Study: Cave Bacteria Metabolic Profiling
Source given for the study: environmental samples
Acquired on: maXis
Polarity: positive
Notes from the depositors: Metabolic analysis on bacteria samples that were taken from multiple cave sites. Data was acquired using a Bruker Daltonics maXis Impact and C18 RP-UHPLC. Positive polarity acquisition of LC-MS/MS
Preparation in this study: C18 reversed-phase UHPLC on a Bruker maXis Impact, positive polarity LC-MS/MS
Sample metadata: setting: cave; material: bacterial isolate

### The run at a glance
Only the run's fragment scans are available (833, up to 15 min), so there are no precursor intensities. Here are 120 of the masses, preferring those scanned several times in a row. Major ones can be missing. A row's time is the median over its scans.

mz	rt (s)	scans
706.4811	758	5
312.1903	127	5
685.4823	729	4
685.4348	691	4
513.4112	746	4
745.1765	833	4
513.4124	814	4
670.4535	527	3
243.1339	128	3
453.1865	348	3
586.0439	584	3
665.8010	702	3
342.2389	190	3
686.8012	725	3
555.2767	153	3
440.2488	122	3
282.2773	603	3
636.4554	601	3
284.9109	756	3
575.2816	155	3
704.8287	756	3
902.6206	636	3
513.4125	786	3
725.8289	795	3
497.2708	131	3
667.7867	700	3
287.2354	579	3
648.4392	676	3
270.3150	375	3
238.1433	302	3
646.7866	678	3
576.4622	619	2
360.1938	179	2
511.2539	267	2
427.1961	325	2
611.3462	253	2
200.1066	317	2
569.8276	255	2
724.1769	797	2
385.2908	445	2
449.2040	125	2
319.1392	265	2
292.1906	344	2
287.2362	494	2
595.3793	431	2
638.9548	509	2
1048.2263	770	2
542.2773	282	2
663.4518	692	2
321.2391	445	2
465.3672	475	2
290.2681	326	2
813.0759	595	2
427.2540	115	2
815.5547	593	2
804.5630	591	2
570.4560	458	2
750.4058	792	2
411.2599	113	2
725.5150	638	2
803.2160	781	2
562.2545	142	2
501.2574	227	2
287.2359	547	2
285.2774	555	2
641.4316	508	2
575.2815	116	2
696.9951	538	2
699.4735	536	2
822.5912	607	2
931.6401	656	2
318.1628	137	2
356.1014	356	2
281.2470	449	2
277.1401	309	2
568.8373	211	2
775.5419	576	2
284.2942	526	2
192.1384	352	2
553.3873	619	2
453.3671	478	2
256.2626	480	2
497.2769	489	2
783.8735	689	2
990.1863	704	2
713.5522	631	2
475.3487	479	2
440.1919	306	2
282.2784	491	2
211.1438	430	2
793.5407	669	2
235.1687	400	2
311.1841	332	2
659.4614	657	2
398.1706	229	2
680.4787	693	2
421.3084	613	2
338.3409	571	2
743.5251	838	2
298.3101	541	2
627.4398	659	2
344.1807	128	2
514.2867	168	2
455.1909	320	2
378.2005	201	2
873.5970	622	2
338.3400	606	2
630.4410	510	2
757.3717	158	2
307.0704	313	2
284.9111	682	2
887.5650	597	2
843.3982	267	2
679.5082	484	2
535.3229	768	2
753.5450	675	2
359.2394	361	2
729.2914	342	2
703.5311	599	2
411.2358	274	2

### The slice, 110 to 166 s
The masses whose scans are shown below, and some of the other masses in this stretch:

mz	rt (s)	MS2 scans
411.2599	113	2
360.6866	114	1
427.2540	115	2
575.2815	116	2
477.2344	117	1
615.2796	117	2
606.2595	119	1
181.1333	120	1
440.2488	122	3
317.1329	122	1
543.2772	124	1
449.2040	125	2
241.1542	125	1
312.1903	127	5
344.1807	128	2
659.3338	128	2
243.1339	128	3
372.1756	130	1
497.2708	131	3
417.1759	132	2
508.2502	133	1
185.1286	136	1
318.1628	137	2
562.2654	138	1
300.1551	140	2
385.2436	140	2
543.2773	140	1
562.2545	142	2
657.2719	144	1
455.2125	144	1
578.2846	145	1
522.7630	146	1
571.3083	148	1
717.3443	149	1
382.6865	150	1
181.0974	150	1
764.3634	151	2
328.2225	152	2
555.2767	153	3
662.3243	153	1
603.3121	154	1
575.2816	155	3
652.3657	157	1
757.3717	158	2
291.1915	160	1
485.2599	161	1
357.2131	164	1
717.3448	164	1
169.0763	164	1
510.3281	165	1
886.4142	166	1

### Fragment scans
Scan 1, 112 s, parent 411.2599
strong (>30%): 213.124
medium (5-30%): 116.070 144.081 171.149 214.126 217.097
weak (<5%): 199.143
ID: Likely CC(C)C(N)C(=O)NC(C(=O)N1CCCC1C(=O)N1CCCC1C(=O)O)C(C)C or a close isomer (C20H34N4O5, [M+H]+). (p = 0.77). Class: Polypeptides.
Assigned peaks:
  116.070 = C5H10NO2+
  144.081 = C10H10N+
  171.149 = C9H19N2O+
  213.124 = C10H17N2O3+ (C10H18N2O2 lost)
  217.097 = C12H13N2O2+

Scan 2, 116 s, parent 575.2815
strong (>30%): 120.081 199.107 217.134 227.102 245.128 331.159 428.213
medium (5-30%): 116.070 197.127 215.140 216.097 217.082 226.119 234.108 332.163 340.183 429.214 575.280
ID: Likely NC(=O)CCC(NC(=O)C1CCCN1C(=O)C1CCCN1C(=O)C(N)Cc1ccccc1)C(=O)NC(CO)C(=O)O or a close isomer (C27H38N6O8, [M+H]+). (p = 0.73). Class: Polypeptides.
Assigned peaks:
  116.070 = C5H10NO2+
  120.081 = C8H10N+
  199.107 = C9H15N2O3+
  215.140 = C10H19N2O3+
  216.097 = C8H14N3O4+
  217.134 = C13H17N2O+
  226.119 = C10H16N3O3+
  234.108 = C8H16N3O5+
  245.128 = C14H17N2O2+
  575.280 = precursor

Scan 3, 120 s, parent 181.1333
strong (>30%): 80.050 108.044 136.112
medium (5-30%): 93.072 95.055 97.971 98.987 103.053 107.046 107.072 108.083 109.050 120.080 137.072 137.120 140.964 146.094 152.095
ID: Ion formula probably C10H17N2O+. (p = 0.63).
Assigned peaks:
  80.050 = C5H6N+ (C5H11NO lost)
  93.072 = C7H9+ (C3H8N2O lost)
  103.053 = C8H7+
  108.044 = C6H6NO+ (C4H11N lost)
  108.083 = C7H10N+ (C3H7NO lost)
  120.080 = C8H10N+ (C2H7NO lost)
  136.112 = C9H14N+ (CH3NO lost)
  137.072 = C7H9N2O+ (C3H8 lost)

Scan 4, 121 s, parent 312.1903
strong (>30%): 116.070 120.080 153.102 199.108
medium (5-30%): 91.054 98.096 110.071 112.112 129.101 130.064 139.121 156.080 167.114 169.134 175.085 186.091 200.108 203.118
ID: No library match. Ranked ion formulas (unconfirmed): C15H26N3O4+, score 0.21. Fragments with one fitting formula: 116.070 C5H10NO2+, 112.112 C7H14N+, 98.096 C6H12N+.

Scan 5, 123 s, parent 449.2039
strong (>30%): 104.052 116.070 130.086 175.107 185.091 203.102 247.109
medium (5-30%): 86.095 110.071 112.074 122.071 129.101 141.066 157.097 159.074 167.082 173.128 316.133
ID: Tentatively CSCCC(NC(=O)C(NC(=O)C(N)C(C)O)C(C)O)C(=O)N1CCCC1C(=O)O or a related isomer (C18H32N4O7S, [M+H]+). (p = 0.57). Class: Carboxylic acids and derivatives.
Assigned peaks:
  86.095 = C5H12N+
  104.052 = C4H10NS+
  110.071 = C5H8N3+
  116.070 = C5H10NO2+
  122.071 = C6H8N3+
  129.101 = C6H13N2O+
  130.086 = C6H12NO2+
  141.066 = C6H9N2O2+
  157.097 = C7H13N2O2+
  167.082 = C8H11N2O2+
  173.128 = C8H17N2O2+
  175.107 = C7H15N2O3+
  185.091 = C8H13N2O3+
  203.102 = C8H15N2O4+
  247.109 = C10H19N2O3S+
  316.133 = C13H22N3O4S+ (C5H11NO3 lost)

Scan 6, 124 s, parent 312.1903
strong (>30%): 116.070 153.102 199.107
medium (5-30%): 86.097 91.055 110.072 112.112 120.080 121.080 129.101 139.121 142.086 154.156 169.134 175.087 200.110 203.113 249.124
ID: Tentatively Val-pro-pro, CC(C)C(N)C(=O)N1CCCC1C(=O)N1CCCC1C(=O)O or a related isomer (C15H25N3O4, [M+H]+). A better scan would help confirm this. (p = 0.59).
Assigned peaks:
  86.097 = C5H12N+
  91.055 = C7H7+
  110.072 = C5H8N3+
  112.112 = C7H14N+
  116.070 = C5H10NO2+ (C10H16N2O2 lost)
  120.080 = C8H10N+ (C7H16N2O4 lost)
  129.101 = C6H13N2O+ (C9H13NO3 lost)
  142.086 = C7H12NO2+ (C8H14N2O2 lost)
  153.102 = C8H13N2O+ (C7H13NO3 lost)
  169.134 = C9H17N2O+ (C6H9NO3 lost)
  199.107 = C9H15N2O3+ (C6H11NO lost)
  249.124 = C13H17N2O3+
Candidates for C15H25N3O4 [M+H]+, with the chance of each:
  Val-pro-pro, CC(C)C(N)C(=O)N1CCCC1C(=O)N1CCCC1C(=O)O, p=30%
  none of these, p=70%

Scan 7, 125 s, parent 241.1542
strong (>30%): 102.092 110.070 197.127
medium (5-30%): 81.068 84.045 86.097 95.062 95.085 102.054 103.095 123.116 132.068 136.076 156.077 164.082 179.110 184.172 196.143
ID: Ion formula probably C12H21N2O3+. This spectrum alone may not be enough to confirm it. (p = 0.63).
Assigned peaks:
  84.045 = C4H6NO+ (C8H15NO2 lost)
  86.097 = C5H12N+ (C7H9NO3 lost)
  95.062 = C5H7N2+ (C7H14O3 lost)
  95.085 = C7H11+ (C5H10N2O3 lost)
  102.054 = C4H8NO2+ (C8H13NO lost)
  102.092 = C5H12NO+ (C7H9NO2 lost)
  123.116 = C9H15+ (C3H6N2O3 lost)
  136.076 = C8H10NO+ (C4H11NO2 lost)
  197.127 = C10H17N2O2+ (C2H4O lost)

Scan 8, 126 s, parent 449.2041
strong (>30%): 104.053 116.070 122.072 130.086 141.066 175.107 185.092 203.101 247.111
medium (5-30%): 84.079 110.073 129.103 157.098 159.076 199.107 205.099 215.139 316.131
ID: Tentatively CSCCC(NC(=O)C(NC(=O)C(N)C(C)O)C(C)O)C(=O)N1CCCC1C(=O)O or a related isomer (C18H32N4O7S, [M+H]+). (p = 0.66). Class: Carboxylic acids and derivatives.
Assigned peaks:
  84.079 = C5H10N+
  104.053 = C4H10NS+
  116.070 = C5H10NO2+
  122.072 = C6H8N3+
  129.103 = C6H13N2O+
  130.086 = C6H12NO2+
  141.066 = C6H9N2O2+
  157.098 = C7H13N2O2+
  159.076 = C6H11N2O3+
  175.107 = C7H15N2O3+
  185.092 = C8H13N2O3+
  199.107 = C9H15N2O3+
  203.101 = C8H15N2O4+
  215.139 = C10H19N2O3+
  247.111 = C10H19N2O3S+

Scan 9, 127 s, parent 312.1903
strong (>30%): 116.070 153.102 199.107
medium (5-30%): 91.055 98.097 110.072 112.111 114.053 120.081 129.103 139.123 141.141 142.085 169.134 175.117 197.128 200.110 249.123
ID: Tentatively Val-pro-pro, CC(C)C(N)C(=O)N1CCCC1C(=O)N1CCCC1C(=O)O or a related isomer (C15H25N3O4, [M+H]+). A better scan would help confirm this. (p = 0.62).
Assigned peaks:
  91.055 = C7H7+
  98.097 = C6H12N+
  110.072 = C5H8N3+
  112.111 = C7H14N+
  114.053 = C5H8NO2+ (C10H18N2O2 lost)
  116.070 = C5H10NO2+ (C10H16N2O2 lost)
  120.081 = C8H10N+ (C7H16N2O4 lost)
  129.103 = C6H13N2O+ (C9H13NO3 lost)
  139.123 = C8H15N2+ (C7H11NO4 lost)
  142.085 = C7H12NO2+ (C8H14N2O2 lost)
  153.102 = C8H13N2O+ (C7H13NO3 lost)
  169.134 = C9H17N2O+ (C6H9NO3 lost)
  197.128 = C10H17N2O2+ (C5H9NO2 lost)
  199.107 = C9H15N2O3+ (C6H11NO lost)
  249.123 = C13H17N2O3+
Candidates for C15H25N3O4 [M+H]+, with the chance of each:
  Val-pro-pro, CC(C)C(N)C(=O)N1CCCC1C(=O)N1CCCC1C(=O)O, p=35%
  none of these, p=65%

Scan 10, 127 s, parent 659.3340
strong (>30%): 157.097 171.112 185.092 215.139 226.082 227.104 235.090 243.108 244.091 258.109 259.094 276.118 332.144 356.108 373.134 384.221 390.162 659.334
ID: Ion C27H47N8O11+, likely [M+H]+ of C27H46N8O11; structure open. A better scan would help confirm this. (p = 0.83).
Assigned peaks:
  157.097 = C7H13N2O2+
  171.112 = C8H15N2O2+
  185.092 = C8H13N2O3+
Candidates for C27H46N8O11 [M+H]+, with the chance of each:
  CCC(C)C(N)C(=O)NCC(=O)NC(C(=O)NC(CC(N)=O)C(=O)NC(CCC(N)=O)C(=O)NC(CCC(=O)O)C(=O)O)C(C)C (in silico), p=13%
  none of these, p=87%

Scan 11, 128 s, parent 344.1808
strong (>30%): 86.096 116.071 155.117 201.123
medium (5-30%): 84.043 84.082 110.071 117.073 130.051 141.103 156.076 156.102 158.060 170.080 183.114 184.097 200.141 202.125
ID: Tentatively Asp-Ile-Pro, CCC(C)C(NC(=O)C(N)CC(=O)O)C(=O)N1CCCC1C(=O)O or a related isomer (C15H25N3O6, [M+H]+). (p = 0.51). Class: Carboxylic acids and derivatives.
Assigned peaks:
  84.043 = C4H6NO+
  84.082 = C5H10N+
  86.096 = C5H12N+
  110.071 = C5H8N3+
  116.071 = C5H10NO2+
  130.051 = C5H8NO3+
  141.103 = C7H13N2O+
  155.117 = C8H15N2O+ (C7H11NO5 lost)
  156.076 = C6H10N3O2+ (C9H16O4 lost)
  156.102 = C8H14NO2+ (C7H12N2O4 lost)
  158.060 = C10H8NO+
  170.080 = C8H12NO3+ (C7H14N2O3 lost)
  183.114 = C9H15N2O2+ (C6H11NO4 lost)
  184.097 = C9H14NO3+ (C6H12N2O3 lost)
  200.141 = C9H18N3O2+ (C6H8O4 lost)
  201.123 = C9H17N2O3+ (C6H9NO3 lost)
Candidates for C15H25N3O6 [M+H]+, with the chance of each:
  Asp-Ile-Pro, CCC(C)C(NC(=O)C(N)CC(=O)O)C(=O)N1CCCC1C(=O)O, p=38%
  Asp-Leu-Pro, CC(C)CC(NC(=O)C(N)CC(=O)O)C(=O)N1CCCC1C(=O)O, p=4%
  none of these, p=58%

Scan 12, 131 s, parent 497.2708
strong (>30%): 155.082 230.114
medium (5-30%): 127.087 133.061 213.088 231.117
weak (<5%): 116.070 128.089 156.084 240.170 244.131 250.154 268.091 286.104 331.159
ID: Tentatively CCC(C)C(NC(=O)C1CCCN1C(=O)CN)C(=O)N1CCCC1C(=O)NC(CC(N)=O)C(=O)O or a related isomer (C22H36N6O7, [M+H]+). (p = 0.52). Class: Polypeptides.
Assigned peaks:
  127.087 = C6H11N2O+
  133.061 = C4H9N2O3+
  155.082 = C7H11N2O2+
  230.114 = C9H16N3O4+
  250.154 = C13H20N3O2+
  331.159 = C13H23N4O6+ (C9H14N2O lost)

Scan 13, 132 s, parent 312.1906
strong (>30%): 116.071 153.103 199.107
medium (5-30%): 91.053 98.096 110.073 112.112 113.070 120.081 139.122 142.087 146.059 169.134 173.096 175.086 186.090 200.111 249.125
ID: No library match. Ranked ion formulas (unconfirmed): C15H26N3O4+, score 0.19. Fragments with one fitting formula: 116.071 C5H10NO2+, 112.112 C7H14N+, 98.096 C6H12N+.

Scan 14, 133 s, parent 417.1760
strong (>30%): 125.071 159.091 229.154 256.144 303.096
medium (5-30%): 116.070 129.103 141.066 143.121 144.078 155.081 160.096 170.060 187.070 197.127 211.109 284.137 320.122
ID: Tentatively O=C(O)CC(NC(=O)C(Cc1c[nH]c2ccccc12)NC(=O)C1CCCN1)C(=O)O or a related isomer (C20H24N4O6, [M+H]+). (p = 0.69).
Assigned peaks:
  116.070 = C5H10NO2+
  125.071 = C6H9N2O+
  129.103 = C6H13N2O+
  141.066 = C6H9N2O2+
  144.078 = C5H10N3O2+
  155.081 = C7H11N2O2+
  159.091 = C10H11N2+
  170.060 = C11H8NO+
  187.070 = C7H11N2O4+
  197.127 = C10H17N2O2+
  211.109 = C10H15N2O3+
  256.144 = C15H18N3O+ (C5H7NO5 lost)
  303.096 = C15H15N2O5+ (C5H10N2O lost)
  320.122 = C15H18N3O5+ (C5H7NO lost)

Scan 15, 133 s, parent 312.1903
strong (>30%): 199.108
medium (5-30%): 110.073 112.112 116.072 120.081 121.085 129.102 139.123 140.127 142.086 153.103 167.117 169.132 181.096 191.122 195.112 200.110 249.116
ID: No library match. Ranked ion formulas (unconfirmed): C15H26N3O4+, score 0.10. Fragments with one fitting formula: 121.085 C5H13O3+, 116.072 C5H10NO2+, 112.112 C7H14N+.

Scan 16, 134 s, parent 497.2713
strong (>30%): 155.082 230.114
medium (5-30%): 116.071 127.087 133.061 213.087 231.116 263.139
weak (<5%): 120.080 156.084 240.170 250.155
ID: Tentatively CCC(C)C(NC(=O)C1CCCN1C(=O)CN)C(=O)N1CCCC1C(=O)NC(CC(N)=O)C(=O)O or a related isomer (C22H36N6O7, [M+H]+). (p = 0.52). Class: Polypeptides.
Assigned peaks:
  116.071 = C5H10NO2+
  120.080 = C8H10N+
  127.087 = C6H11N2O+
  133.061 = C4H9N2O3+
  155.082 = C7H11N2O2+
  230.114 = C9H16N3O4+
  263.139 = C14H19N2O3+

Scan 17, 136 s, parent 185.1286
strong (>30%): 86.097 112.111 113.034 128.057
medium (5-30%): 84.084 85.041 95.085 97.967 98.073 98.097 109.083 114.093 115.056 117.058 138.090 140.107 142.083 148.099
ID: Ion formula probably C9H17N2O2+. (p = 0.63).
Assigned peaks:
  85.041 = C3H5N2O+ (C6H12O lost)
  86.097 = C5H12N+ (C4H5NO2 lost)
  95.085 = C7H11+ (C2H6N2O2 lost)
  98.097 = C6H12N+ (C3H5NO2 lost)
  112.111 = C7H14N+ (C2H3NO2 lost)
  113.034 = C4H5N2O2+ (C5H12 lost)
  138.090 = C8H12NO+ (CH5NO lost)
  140.107 = C8H14NO+ (CH3NO lost)

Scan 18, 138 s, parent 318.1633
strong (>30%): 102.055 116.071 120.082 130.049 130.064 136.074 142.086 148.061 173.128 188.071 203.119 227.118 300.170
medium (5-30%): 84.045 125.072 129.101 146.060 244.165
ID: Ion formula probably C13H24N3O6+. A better scan would help confirm this. (p = 0.65).
Assigned peaks:
  84.045 = C4H6NO+
  102.055 = C4H8NO2+
  116.071 = C5H10NO2+
  120.082 = C8H10N+ (C5H14N2O6 lost)
  125.072 = C6H9N2O+ (C7H15NO5 lost)
  129.101 = C6H13N2O+ (C7H11NO5 lost)
  130.049 = C5H8NO3+ (C8H16N2O3 lost)
  130.064 = C9H8N+
  136.074 = C8H10NO+ (C5H14N2O5 lost)
  142.086 = C7H12NO2+ (C6H12N2O4 lost)
  146.060 = C9H8NO+
  148.061 = C5H10NO4+ (C8H14N2O2 lost)
  173.128 = C8H17N2O2+ (C5H7NO4 lost)
  188.071 = C11H10NO2+
  203.119 = C12H15N2O+
  244.165 = C11H22N3O3+ (C2H2O3 lost)

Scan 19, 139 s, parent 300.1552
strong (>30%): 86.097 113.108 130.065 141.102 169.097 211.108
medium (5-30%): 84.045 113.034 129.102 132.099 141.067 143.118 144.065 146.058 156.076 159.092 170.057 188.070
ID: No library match. Ranked ion formulas (unconfirmed): C13H22N3O5+, score 0.29. Fragments with one fitting formula: 113.108 C6H13N2+, 86.097 C5H12N+.

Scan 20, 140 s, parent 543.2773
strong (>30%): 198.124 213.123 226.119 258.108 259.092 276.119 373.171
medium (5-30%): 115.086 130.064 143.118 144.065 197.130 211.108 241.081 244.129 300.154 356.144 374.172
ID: Ion C23H39N6O9+, likely [M+H]+ of C23H38N6O9; structure open. (p = 0.88).
Assigned peaks:
  115.086 = C5H11N2O+
  130.064 = C9H8N+
  143.118 = C7H15N2O+
  144.065 = C6H10NO3+
  197.130 = C10H17N2O2+
  198.124 = C9H16N3O2+
  211.108 = C10H15N2O3+
  213.123 = C10H17N2O3+
  226.119 = C10H16N3O3+
  244.129 = C10H18N3O4+
  258.108 = C10H16N3O5+
  276.119 = C10H18N3O6+

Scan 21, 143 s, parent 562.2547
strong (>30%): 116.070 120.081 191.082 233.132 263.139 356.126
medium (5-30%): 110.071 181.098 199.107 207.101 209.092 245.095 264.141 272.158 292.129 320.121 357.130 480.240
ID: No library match. No confident formula. Fragments with one fitting formula: 116.070 C5H10NO2+.

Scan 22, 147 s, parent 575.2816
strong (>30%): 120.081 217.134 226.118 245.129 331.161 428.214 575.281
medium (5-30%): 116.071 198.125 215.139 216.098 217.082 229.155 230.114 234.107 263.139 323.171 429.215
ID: Likely NC(=O)CCC(NC(=O)C1CCCN1C(=O)C1CCCN1C(=O)C(N)Cc1ccccc1)C(=O)NC(CO)C(=O)O or a close isomer (C27H38N6O8, [M+H]+). (p = 0.75). Class: Polypeptides.
Assigned peaks:
  116.071 = C5H10NO2+
  120.081 = C8H10N+
  198.125 = C9H16N3O2+
  215.139 = C10H19N2O3+
  216.098 = C8H14N3O4+
  217.134 = C13H17N2O+
  226.118 = C10H16N3O3+
  229.155 = C11H21N2O3+
  230.114 = C9H16N3O4+
  234.107 = C8H16N3O5+
  245.129 = C14H17N2O2+
  263.139 = C14H19N2O3+
  575.281 = precursor

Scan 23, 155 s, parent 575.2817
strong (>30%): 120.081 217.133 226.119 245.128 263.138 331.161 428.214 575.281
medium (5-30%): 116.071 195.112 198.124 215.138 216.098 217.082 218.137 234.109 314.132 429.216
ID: Likely NC(=O)CCC(NC(=O)C1CCCN1C(=O)C1CCCN1C(=O)C(N)Cc1ccccc1)C(=O)NC(CO)C(=O)O or a close isomer (C27H38N6O8, [M+H]+). (p = 0.75). Class: Polypeptides.
Assigned peaks:
  116.071 = C5H10NO2+
  120.081 = C8H10N+
  195.112 = C10H15N2O2+
  198.124 = C9H16N3O2+
  215.138 = C10H19N2O3+
  216.098 = C8H14N3O4+
  217.133 = C13H17N2O+
  226.119 = C10H16N3O3+
  234.109 = C8H16N3O5+
  245.128 = C14H17N2O2+
  575.281 = precursor

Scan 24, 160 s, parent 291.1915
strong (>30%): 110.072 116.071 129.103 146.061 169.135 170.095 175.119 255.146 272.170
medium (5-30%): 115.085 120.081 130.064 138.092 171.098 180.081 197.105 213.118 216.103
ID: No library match. Ranked ion formulas (unconfirmed): C13H27N2O5+, score 0.80. The first would be C13H26N2O5 as [M+H]+. If C13H27N2O5+: assigned ions: 169.135 C9H17N2O+, 146.061 C9H8NO+, 138.092 C8H12NO+, 130.064 C9H8N+, 129.103 C6H13N2O+, 120.081 C8H10N+, 116.071 C5H10NO2+, 115.085 C5H11N2O+.

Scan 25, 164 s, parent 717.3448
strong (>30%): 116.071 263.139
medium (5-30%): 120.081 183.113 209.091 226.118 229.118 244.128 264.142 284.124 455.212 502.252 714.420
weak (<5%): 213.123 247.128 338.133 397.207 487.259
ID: Ion C34H49N6O11+, likely [M+H]+ of C34H48N6O11; structure open. (p = 0.76).
Assigned peaks:
  116.071 = C5H10NO2+
  120.081 = C8H10N+
  183.113 = C9H15N2O2+
  209.091 = C10H13N2O3+
  226.118 = C10H16N3O3+
  244.128 = C10H18N3O4+
  263.139 = C14H19N2O3+
  284.124 = C12H18N3O5+

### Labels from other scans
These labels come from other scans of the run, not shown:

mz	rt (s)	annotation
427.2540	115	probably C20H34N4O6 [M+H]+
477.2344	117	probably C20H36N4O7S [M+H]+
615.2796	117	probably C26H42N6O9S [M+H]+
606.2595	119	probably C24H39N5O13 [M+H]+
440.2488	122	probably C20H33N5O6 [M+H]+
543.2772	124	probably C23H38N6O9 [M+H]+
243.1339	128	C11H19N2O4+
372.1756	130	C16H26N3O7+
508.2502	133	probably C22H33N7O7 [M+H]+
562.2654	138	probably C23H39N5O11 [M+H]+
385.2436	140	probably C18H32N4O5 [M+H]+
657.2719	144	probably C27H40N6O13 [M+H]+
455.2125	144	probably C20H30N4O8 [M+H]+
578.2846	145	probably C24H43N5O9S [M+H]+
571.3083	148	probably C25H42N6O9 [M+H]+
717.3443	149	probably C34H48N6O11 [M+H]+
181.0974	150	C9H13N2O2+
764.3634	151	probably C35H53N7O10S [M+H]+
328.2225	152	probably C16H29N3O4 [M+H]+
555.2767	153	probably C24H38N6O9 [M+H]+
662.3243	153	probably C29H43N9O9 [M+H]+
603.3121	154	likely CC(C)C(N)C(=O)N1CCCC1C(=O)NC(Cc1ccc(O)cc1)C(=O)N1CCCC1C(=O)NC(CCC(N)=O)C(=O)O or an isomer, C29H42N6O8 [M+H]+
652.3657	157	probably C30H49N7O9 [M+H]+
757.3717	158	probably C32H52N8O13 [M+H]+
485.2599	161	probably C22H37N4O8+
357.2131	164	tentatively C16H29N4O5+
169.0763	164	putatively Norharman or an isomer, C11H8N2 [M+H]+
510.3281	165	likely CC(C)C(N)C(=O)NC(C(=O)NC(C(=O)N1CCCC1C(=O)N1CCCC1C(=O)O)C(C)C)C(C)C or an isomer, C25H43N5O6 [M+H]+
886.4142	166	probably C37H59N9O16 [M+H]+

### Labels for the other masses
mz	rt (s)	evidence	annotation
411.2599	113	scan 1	likely CC(C)C(N)C(=O)NC(C(=O)N1CCCC1C(=O)N1CCCC1C(=O)O)C(C)C or an isomer, C20H34N4O5 [M+H]+
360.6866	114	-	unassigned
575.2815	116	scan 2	likely NC(=O)CCC(NC(=O)C1CCCN1C(=O)C1CCCN1C(=O)C(N)Cc1ccccc1)C(=O)NC(CO)C(=O)O or an isomer, C27H38N6O8 [M+H]+
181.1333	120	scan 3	tentatively C10H17N2O+
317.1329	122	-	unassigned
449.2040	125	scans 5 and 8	tentatively CSCCC(NC(=O)C(NC(=O)C(N)C(C)O)C(C)O)C(=O)N1CCCC1C(=O)O or an isomer, C18H32N4O7S [M+H]+
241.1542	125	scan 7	tentatively C12H21N2O3+
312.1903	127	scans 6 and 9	tentatively Val-pro-pro or an isomer, C15H25N3O4 [M+H]+
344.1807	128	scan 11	tentatively Asp-Ile-Pro or an isomer, C15H25N3O6 [M+H]+
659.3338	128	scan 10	probably C27H46N8O11 [M+H]+
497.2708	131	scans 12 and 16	tentatively CCC(C)C(NC(=O)C1CCCN1C(=O)CN)C(=O)N1CCCC1C(=O)NC(CC(N)=O)C(=O)O or an isomer, C22H36N6O7 [M+H]+
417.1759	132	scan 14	tentatively O=C(O)CC(NC(=O)C(Cc1c[nH]c2ccccc12)NC(=O)C1CCCN1)C(=O)O or an isomer, C20H24N4O6 [M+H]+
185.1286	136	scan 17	tentatively C9H17N2O2+
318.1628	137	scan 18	tentatively C13H24N3O6+
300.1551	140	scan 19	unassigned
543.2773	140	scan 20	probably C23H38N6O9 [M+H]+
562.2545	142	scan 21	unassigned
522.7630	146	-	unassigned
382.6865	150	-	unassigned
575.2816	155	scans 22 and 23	likely NC(=O)CCC(NC(=O)C1CCCN1C(=O)C1CCCN1C(=O)C(N)Cc1ccccc1)C(=O)NC(CO)C(=O)O or an isomer, C27H38N6O8 [M+H]+
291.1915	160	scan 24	unassigned
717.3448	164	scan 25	probably C34H48N6O11 [M+H]+